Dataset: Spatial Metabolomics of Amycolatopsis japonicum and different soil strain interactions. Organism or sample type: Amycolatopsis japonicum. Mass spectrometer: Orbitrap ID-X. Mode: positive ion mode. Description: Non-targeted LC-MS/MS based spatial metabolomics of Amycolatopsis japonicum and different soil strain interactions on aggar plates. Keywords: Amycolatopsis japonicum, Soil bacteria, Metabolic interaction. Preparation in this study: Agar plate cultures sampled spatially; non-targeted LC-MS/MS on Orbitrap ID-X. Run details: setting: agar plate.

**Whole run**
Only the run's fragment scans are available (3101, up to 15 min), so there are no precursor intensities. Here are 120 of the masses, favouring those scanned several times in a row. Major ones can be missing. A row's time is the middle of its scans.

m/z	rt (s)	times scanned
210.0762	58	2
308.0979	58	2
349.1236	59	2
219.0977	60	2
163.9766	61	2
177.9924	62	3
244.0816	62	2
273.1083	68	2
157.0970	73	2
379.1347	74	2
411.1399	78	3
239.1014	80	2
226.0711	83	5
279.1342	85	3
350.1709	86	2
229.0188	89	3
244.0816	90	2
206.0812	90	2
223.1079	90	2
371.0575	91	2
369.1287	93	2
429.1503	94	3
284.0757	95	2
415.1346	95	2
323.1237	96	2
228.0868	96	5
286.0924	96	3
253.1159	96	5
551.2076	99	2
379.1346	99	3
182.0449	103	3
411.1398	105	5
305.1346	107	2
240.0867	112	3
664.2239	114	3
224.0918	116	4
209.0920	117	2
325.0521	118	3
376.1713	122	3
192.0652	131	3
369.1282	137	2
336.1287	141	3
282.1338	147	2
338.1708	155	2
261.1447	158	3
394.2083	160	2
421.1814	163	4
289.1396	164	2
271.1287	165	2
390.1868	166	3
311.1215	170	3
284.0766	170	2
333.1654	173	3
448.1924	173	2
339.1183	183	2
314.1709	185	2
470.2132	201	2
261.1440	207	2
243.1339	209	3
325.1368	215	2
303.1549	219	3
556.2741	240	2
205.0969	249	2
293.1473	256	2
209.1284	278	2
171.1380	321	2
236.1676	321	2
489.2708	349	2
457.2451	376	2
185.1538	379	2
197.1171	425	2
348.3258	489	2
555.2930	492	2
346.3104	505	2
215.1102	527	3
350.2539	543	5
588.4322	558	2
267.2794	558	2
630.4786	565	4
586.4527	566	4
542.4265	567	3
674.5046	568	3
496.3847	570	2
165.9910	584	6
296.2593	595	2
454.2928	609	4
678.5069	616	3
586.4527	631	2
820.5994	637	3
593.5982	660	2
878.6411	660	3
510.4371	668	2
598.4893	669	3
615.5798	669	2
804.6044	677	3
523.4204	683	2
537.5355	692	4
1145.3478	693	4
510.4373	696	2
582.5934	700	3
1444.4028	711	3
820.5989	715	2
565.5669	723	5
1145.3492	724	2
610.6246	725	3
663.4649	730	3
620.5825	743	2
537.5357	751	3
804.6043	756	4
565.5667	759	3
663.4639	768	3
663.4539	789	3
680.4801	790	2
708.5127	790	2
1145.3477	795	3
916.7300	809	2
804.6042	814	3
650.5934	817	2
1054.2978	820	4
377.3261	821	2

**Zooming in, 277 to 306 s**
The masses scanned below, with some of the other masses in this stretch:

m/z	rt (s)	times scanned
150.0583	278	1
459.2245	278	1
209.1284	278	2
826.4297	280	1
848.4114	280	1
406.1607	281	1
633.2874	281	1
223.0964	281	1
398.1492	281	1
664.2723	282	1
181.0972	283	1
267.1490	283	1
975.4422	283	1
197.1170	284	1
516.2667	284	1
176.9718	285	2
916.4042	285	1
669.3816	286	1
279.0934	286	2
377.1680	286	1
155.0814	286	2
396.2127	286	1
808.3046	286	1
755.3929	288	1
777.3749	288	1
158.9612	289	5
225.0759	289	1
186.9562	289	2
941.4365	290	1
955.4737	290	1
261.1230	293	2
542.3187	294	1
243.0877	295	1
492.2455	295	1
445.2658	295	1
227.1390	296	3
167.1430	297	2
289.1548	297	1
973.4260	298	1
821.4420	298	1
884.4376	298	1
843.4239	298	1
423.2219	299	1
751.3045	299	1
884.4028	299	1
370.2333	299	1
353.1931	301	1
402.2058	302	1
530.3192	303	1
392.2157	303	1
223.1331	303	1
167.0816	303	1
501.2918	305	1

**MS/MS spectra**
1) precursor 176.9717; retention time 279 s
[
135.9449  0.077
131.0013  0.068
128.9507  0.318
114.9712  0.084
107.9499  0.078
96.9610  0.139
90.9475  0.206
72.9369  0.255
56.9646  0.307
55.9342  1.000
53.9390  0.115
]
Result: Reads as inorganic or metal-containing ion.

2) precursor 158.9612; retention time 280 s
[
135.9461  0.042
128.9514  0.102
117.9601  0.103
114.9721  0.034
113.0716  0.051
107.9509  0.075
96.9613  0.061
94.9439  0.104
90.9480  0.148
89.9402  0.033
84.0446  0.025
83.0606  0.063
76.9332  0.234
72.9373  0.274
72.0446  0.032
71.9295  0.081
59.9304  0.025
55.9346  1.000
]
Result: Reads as inorganic or metal-containing ion.

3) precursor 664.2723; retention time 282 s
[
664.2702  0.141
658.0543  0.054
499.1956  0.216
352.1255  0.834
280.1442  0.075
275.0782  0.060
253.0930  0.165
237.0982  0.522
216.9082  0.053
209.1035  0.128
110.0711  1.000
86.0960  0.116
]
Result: Low-mass fragments fit 110.0711 C5H8N3+, 86.0960 C5H12N+.

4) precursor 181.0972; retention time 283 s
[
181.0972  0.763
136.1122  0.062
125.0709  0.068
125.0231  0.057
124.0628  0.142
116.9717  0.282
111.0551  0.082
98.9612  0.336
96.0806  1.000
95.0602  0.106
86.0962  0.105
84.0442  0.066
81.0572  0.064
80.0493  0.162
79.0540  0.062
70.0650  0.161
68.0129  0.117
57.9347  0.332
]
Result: Composition C9H13N2O2+; not identified further.
Annotated peaks:
  m/z 68.0129 C3H2NO+
  m/z 70.0650 C4H8N+
  m/z 79.0540 C6H7+
  m/z 80.0493 C5H6N+
  m/z 84.0442 C4H6NO+
  m/z 95.0602 C5H7N2+
  m/z 96.0806 C6H10N+
  m/z 111.0551 C5H7N2O+
  m/z 124.0628 C6H8N2O+•
  m/z 125.0709 C6H9N2O+
  m/z 181.0972 C9H13N2O2+ precursor

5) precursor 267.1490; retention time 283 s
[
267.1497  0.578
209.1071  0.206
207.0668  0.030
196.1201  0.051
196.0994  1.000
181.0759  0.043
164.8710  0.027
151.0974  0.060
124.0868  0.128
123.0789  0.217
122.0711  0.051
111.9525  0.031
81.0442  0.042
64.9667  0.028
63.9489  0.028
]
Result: Tentative composition C17H19N2O+.
Annotated peaks:
  m/z 81.0442 C4H5N2+
  m/z 181.0759 C12H9N2+
  m/z 196.0994 C13H12N2+•
  m/z 209.1071 C14H13N2+
  m/z 267.1497 C17H19N2O+ precursor

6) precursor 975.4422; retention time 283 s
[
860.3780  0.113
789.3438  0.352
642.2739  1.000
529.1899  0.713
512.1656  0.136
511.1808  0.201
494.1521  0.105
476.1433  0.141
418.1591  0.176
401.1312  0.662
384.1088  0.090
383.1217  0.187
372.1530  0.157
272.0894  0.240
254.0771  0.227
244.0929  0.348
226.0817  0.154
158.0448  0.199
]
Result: Low-mass fragments fit 158.0448 C6H8NO4+.

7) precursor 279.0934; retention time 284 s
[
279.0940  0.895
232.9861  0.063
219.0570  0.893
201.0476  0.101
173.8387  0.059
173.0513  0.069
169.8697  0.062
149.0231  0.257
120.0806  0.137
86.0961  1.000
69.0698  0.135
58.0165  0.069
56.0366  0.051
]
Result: Low-mass fragments fit 120.0806 C8H10N+, 86.0961 C5H12N+, 69.0698 C5H9+.

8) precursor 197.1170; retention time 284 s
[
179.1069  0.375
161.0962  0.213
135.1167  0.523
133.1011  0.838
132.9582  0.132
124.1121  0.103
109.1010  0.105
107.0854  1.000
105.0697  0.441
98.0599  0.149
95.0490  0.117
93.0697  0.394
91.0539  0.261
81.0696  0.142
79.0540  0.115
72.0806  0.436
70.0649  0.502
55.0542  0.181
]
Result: Losses from the precursor: H2O to 179.1069, 2 H2O to 161.0962, CH2O2 + H2O to 133.1011. Low-mass fragments fit 135.1167 C10H15+, 133.1011 C10H13+, 124.1121 C8H14N+, 109.1010 C8H13+, 107.0854 C8H11+, 105.0697 C8H9+, 95.0490 C6H7O+, 93.0697 C7H9+, 91.0539 C7H7+, 81.0696 C6H9+, 79.0540 C6H7+, 72.0806 C4H10N+, 55.0542 C4H7+.

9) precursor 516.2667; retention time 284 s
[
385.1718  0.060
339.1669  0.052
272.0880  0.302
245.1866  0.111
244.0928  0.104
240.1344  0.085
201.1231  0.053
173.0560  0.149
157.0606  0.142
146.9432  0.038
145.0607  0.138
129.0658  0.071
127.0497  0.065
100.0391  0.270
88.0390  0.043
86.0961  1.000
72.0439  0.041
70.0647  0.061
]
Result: Low-mass fragments fit 173.0560 C6H9N2O4+, 157.0606 C6H9N2O3+, 145.0607 C5H9N2O3+, 129.0658 C5H9N2O2+, 127.0497 C5H7N2O2+, 100.0391 C4H6NO2+, 86.0961 C5H12N+, 70.0647 C4H8N+.

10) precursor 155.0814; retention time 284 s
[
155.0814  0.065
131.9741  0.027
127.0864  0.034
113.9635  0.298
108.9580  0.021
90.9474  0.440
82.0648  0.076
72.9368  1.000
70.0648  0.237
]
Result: Tentative composition C7H11N2O2+. Some main peaks are unassigned, so the spectrum may be mixed.

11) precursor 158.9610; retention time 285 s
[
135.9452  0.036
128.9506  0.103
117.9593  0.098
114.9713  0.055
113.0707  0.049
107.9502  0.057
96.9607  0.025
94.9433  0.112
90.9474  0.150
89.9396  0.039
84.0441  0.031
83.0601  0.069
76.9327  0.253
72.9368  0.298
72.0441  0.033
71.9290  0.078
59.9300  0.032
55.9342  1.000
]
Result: Reads as inorganic or metal-containing ion.

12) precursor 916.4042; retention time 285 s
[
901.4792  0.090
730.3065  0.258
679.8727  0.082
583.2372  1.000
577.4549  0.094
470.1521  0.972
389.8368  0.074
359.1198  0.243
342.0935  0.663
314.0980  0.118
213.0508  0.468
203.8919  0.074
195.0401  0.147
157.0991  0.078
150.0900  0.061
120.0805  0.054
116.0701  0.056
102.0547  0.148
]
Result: Low-mass fragments fit 120.0805 C8H10N+, 116.0701 C5H10NO2+, 102.0547 C4H8NO2+.

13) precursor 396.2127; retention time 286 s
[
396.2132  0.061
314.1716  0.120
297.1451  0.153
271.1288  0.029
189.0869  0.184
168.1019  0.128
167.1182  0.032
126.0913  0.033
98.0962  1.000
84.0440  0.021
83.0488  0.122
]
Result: C19H30N3O6+ fits the precursor's mass; [M+H]+ of C19H29N3O6. Structure not assigned.
Annotated peaks:
  m/z 83.0488 C5H7O+
  m/z 98.0962 C6H12N+
  m/z 168.1019 C9H14NO2+
  m/z 189.0869 C7H13N2O4+
  m/z 297.1451 C14H21N2O5+
  m/z 396.2132 C19H30N3O6+ precursor

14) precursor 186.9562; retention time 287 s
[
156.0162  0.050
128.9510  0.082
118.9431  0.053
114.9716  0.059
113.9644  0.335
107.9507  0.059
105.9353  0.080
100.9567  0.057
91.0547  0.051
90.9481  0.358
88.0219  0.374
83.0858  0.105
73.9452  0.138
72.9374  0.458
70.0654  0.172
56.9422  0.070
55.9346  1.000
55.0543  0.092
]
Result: Reads as inorganic or metal-containing ion.

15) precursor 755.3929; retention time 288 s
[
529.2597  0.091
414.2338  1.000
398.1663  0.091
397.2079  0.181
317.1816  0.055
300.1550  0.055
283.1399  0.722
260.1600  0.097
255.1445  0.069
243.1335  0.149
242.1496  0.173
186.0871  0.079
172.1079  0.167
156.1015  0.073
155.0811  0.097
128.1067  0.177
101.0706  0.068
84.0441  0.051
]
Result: Low-mass fragments fit 172.1079 C7H14N3O2+, 156.1015 C8H14NO2+, 155.0811 C7H11N2O2+, 128.1067 C7H14NO+, 101.0706 C4H9N2O+, 84.0441 C4H6NO+.

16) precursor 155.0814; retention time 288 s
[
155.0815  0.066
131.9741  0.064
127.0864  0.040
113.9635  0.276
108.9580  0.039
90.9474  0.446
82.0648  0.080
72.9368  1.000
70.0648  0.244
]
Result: Tentative composition C7H11N2O2+. Some main peaks are unassigned, so the spectrum may be mixed.

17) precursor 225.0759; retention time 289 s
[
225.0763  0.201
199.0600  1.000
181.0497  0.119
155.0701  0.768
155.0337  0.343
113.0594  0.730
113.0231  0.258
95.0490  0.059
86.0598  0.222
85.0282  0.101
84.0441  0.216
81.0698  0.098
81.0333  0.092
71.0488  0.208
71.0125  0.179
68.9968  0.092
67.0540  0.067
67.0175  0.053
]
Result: Composition C11H13O5+; not identified further.
Annotated peaks:
  m/z 67.0175 C4H3O+
  m/z 67.0540 C5H7+
  m/z 68.9968 C3HO2+
  m/z 71.0125 C3H3O2+
  m/z 71.0488 C4H7O+
  m/z 81.0333 C5H5O+
  m/z 81.0698 C6H9+
  m/z 85.0282 C4H5O2+
  m/z 95.0490 C6H7O+
  m/z 113.0231 C5H5O3+
  m/z 113.0594 C6H9O2+
  m/z 155.0337 C7H7O4+
  m/z 155.0701 C8H11O3+
  m/z 181.0497 C9H9O4+
  m/z 199.0600 C9H11O5+
  m/z 225.0763 C11H13O5+ precursor

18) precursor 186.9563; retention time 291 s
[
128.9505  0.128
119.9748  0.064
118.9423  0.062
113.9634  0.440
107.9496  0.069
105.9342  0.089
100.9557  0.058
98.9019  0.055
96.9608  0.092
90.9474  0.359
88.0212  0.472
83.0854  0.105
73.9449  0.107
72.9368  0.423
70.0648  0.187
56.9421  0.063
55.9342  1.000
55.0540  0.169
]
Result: Reads as inorganic or metal-containing ion.

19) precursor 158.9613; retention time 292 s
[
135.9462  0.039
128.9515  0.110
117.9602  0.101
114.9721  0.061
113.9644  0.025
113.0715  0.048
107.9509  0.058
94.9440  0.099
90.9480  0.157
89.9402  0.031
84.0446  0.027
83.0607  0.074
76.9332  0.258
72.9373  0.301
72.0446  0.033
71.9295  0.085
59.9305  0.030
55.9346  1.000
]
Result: Reads as salt cluster ion.

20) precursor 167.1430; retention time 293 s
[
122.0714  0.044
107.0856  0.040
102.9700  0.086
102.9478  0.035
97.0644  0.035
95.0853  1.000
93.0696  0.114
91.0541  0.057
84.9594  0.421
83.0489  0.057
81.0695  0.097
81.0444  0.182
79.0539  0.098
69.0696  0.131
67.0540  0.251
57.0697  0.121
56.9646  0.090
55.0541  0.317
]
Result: Composition C11H19O+; not identified further.
Annotated peaks:
  m/z 55.0541 C4H7+
  m/z 57.0697 C4H9+
  m/z 67.0540 C5H7+
  m/z 69.0696 C5H9+
  m/z 79.0539 C6H7+
  m/z 81.0695 C6H9+
  m/z 91.0541 C7H7+
  m/z 93.0696 C7H9+
  m/z 95.0853 C7H11+
Possible structures for C11H18O [M+H]+ (probability):
  0.30 undec-1-yn-5-one, C#CCCC(=O)CCCCCC
  0.70 other

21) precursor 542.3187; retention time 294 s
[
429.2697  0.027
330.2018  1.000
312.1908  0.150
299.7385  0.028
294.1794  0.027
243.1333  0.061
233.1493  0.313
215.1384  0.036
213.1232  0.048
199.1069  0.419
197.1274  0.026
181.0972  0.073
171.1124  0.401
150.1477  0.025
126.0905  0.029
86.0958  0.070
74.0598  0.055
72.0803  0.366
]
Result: Ion C25H44N5O8+, likely [M+H]+ of C25H43N5O8; structure open.
Annotated peaks:
  m/z 72.0803 C4H10N+
  m/z 74.0598 C3H8NO+
  m/z 86.0958 C5H12N+
  m/z 171.1124 C8H15N2O2+
  m/z 181.0972 C9H13N2O2+
  m/z 199.1069 C9H15N2O3+
  m/z 213.1232 C10H17N2O3+
  m/z 233.1493 C10H21N2O4+
  m/z 243.1333 C11H19N2O4+
  m/z 312.1908 C15H26N3O4+
  m/z 330.2018 C15H28N3O5+

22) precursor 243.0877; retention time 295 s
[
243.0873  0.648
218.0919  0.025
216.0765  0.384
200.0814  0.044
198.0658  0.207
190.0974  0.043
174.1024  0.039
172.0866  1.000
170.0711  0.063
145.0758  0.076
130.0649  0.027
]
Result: lumichrome, C12H10N4O2, [M+H]+, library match (level 2). SMILES c12nc3cc(C)c(C)cc3nc1nc(O)nc2O.
Annotated peaks:
  m/z 130.0649 C9H8N+
  m/z 145.0758 C9H9N2+
  m/z 170.0711 C10H8N3+
  m/z 172.0866 C10H10N3+
  m/z 198.0658 C11H8N3O+
  m/z 200.0814 C11H10N3O+
  m/z 216.0765 C11H10N3O2+
  m/z 243.0873 C12H11N4O2+ precursor

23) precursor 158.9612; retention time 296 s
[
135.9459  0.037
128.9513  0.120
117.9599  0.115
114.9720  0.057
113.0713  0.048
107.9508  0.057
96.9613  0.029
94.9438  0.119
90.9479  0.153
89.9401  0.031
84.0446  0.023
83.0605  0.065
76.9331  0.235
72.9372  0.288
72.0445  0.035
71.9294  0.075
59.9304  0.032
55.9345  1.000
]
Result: Reads as inorganic or metal-containing ion.

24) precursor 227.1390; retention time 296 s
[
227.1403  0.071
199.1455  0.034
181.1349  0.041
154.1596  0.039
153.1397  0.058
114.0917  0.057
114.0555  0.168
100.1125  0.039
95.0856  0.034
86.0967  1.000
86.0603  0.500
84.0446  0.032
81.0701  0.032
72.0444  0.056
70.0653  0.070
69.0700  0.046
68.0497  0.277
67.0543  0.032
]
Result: Level 3: C11H18N2O3 | [M+H]+ | cyclo(L-Leu-L-4-Hyp) or isomer | O=C1NC(CC(C)C)C(=O)N2CC(O)CC12.
Annotated peaks:
  m/z 68.0497 C4H6N+
  m/z 86.0603 C4H8NO+
  m/z 86.0967 C5H12N+
  m/z 114.0555 C5H8NO2+
  m/z 114.0917 C6H12NO+
  m/z 227.1403 C11H19N2O3+ precursor

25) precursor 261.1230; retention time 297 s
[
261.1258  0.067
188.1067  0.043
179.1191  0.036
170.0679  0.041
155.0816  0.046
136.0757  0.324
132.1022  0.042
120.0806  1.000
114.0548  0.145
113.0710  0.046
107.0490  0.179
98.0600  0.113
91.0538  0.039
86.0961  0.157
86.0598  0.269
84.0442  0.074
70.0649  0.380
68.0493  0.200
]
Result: Ion C14H17N2O3+, likely [M+H]+ of C14H16N2O3; structure open. Likely class: Carboxylic acids and derivatives.
Annotated peaks:
  m/z 68.0493 C4H6N+
  m/z 70.0649 C4H8N+
  m/z 84.0442 C4H6NO+
  m/z 86.0598 C4H8NO+
  m/z 86.0961 C5H12N+
  m/z 98.0600 C5H8NO+
  m/z 107.0490 C7H7O+
  m/z 113.0710 C5H9N2O+
  m/z 114.0548 C5H8NO2+
  m/z 120.0806 C8H10N+
  m/z 136.0757 C8H10NO+
  m/z 155.0816 C7H11N2O2+
  m/z 188.1067 C12H14NO+
  m/z 261.1258 C14H17N2O3+ precursor

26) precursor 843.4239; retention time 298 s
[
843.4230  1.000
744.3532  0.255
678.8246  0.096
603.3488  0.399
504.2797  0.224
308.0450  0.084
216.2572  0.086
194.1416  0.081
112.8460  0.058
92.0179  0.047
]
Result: Ion C38H60N8NaO12+, likely [M+Na]+ of C38H60N8O12; structure open. Another ion of the same compound would help confirm this.
Annotated peaks:
  m/z 194.1416 C11H18N2O+•
  m/z 843.4230 C38H60N8NaO12+ precursor

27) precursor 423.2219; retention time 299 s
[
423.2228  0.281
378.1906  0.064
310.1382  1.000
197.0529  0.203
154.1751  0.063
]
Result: Ion C18H32N4NaO6+, likely [M+Na]+ of C18H32N4O6; structure open. Another ion of the same compound would help confirm this.
Annotated peaks:
  m/z 197.0529 C6H10N2NaO4+
  m/z 423.2228 C18H32N4NaO6+ precursor

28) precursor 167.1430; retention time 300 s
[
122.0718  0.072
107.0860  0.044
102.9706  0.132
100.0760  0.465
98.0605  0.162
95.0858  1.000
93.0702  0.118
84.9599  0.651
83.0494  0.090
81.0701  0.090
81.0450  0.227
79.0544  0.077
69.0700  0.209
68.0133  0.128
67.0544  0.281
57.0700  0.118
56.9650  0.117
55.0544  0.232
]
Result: Composition C11H19O+; not identified further.
Annotated peaks:
  m/z 55.0544 C4H7+
  m/z 57.0700 C4H9+
  m/z 67.0544 C5H7+
  m/z 69.0700 C5H9+
  m/z 79.0544 C6H7+
  m/z 81.0701 C6H9+
  m/z 83.0494 C5H7O+
  m/z 93.0702 C7H9+
  m/z 95.0858 C7H11+
  m/z 107.0860 C8H11+
Possible structures for C11H18O [M+H]+ (probability):
  0.30 undec-1-yn-5-one, C#CCCC(=O)CCCCCC
  0.70 other

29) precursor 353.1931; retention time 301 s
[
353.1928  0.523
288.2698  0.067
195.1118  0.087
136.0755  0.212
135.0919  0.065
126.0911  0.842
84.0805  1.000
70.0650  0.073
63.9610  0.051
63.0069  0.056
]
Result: Low-mass fragments fit 136.0755 C8H10NO+, 135.0919 C8H11N2+, 126.0911 C7H12NO+, 84.0805 C5H10N+, 70.0650 C4H8N+. Candidate ion formulas, none certain: C15H25N6O4+, score 0.34.

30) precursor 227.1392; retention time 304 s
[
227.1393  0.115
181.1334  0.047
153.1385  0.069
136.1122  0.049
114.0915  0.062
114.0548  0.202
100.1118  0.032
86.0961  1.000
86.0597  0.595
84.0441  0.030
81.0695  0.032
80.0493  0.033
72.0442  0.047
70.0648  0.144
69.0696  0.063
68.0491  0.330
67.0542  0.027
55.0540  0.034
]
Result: Tentative: cyclo(L-Leu-L-4-Hyp) (C11H18N2O3, [M+H]+), CC(C)CC1NC(=O)C2CC(O)CN2C1=O, or a close isomer.
Annotated peaks:
  m/z 67.0542 C5H7+
  m/z 68.0491 C4H6N+
  m/z 69.0696 C5H9+
  m/z 70.0648 C4H8N+
  m/z 72.0442 C3H6NO+
  m/z 80.0493 C5H6N+
  m/z 81.0695 C6H9+
  m/z 86.0597 C4H8NO+
  m/z 86.0961 C5H12N+
  m/z 114.0548 C5H8NO2+
  m/z 114.0915 C6H12NO+
  m/z 136.1122 C9H14N+
  m/z 153.1385 C9H17N2+
  m/z 181.1334 C10H17N2O+
  m/z 227.1393 C11H19N2O3+ precursor

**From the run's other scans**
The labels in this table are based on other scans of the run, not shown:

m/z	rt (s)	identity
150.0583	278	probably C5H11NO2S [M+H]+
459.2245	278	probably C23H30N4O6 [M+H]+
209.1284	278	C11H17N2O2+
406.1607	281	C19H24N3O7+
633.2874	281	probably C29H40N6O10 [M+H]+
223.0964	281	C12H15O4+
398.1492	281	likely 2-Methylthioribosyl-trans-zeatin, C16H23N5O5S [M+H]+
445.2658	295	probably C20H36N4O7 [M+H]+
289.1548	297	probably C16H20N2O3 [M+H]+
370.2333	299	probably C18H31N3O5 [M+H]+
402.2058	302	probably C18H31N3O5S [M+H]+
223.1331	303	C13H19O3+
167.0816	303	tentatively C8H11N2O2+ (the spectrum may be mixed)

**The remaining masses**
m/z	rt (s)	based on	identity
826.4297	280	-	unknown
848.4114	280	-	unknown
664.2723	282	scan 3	unknown
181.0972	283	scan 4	C9H13N2O2+
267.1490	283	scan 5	tentatively C17H19N2O+
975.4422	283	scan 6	unknown
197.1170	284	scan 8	unknown
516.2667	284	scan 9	unknown
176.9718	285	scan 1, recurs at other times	probably an inorganic or metal-containing ion (perhaps background, or a peak's tail)
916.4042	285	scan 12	unknown
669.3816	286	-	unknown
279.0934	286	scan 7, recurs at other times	unknown (perhaps background, or a peak's tail)
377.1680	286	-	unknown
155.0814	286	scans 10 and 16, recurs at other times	tentatively C7H11N2O2+ (the spectrum may be mixed) (perhaps background, or a peak's tail)
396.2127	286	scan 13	probably C19H29N3O6 [M+H]+
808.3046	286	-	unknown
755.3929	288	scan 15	unknown
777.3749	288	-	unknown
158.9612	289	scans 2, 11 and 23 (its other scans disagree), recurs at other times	probably an inorganic or metal-containing ion (perhaps background, or a peak's tail)
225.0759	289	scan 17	C11H13O5+
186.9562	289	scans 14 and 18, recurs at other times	probably an inorganic or metal-containing ion (perhaps background, or a peak's tail)
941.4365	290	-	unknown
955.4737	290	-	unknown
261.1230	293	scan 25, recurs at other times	probably C14H16N2O3 [M+H]+ (perhaps background, or a peak's tail)
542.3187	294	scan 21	probably C25H43N5O8 [M+H]+
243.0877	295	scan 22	putatively lumichrome, C12H10N4O2 [M+H]+
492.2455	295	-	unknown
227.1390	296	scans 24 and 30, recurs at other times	tentatively cyclo(L-Leu-L-4-Hyp) or an isomer, C11H18N2O3 [M+H]+ (perhaps background, or a peak's tail)
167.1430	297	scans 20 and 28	C11H19O+
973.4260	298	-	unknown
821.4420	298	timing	probably [M+H]+ of the molecule that gives 843.4239 (C38H60N8O12)
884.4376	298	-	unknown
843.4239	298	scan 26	probably C38H60N8O12 [M+Na]+
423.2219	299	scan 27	probably C18H32N4O6 [M+Na]+
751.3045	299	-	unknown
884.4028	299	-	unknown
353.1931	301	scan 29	unknown
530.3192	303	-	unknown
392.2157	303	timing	probably [M+Na]+ of the molecule that gives 370.2333 (C18H31N3O5)
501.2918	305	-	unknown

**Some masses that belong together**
- At 298 s, 2 masses probably come from one molecule, C38H60N8O12: 843.4239 [M+Na]+ and 821.4420 [M+H]+.
- At 299 s, 2 masses probably come from one molecule, C18H31N3O5: 370.2333 [M+H]+ and 392.2157 [M+Na]+.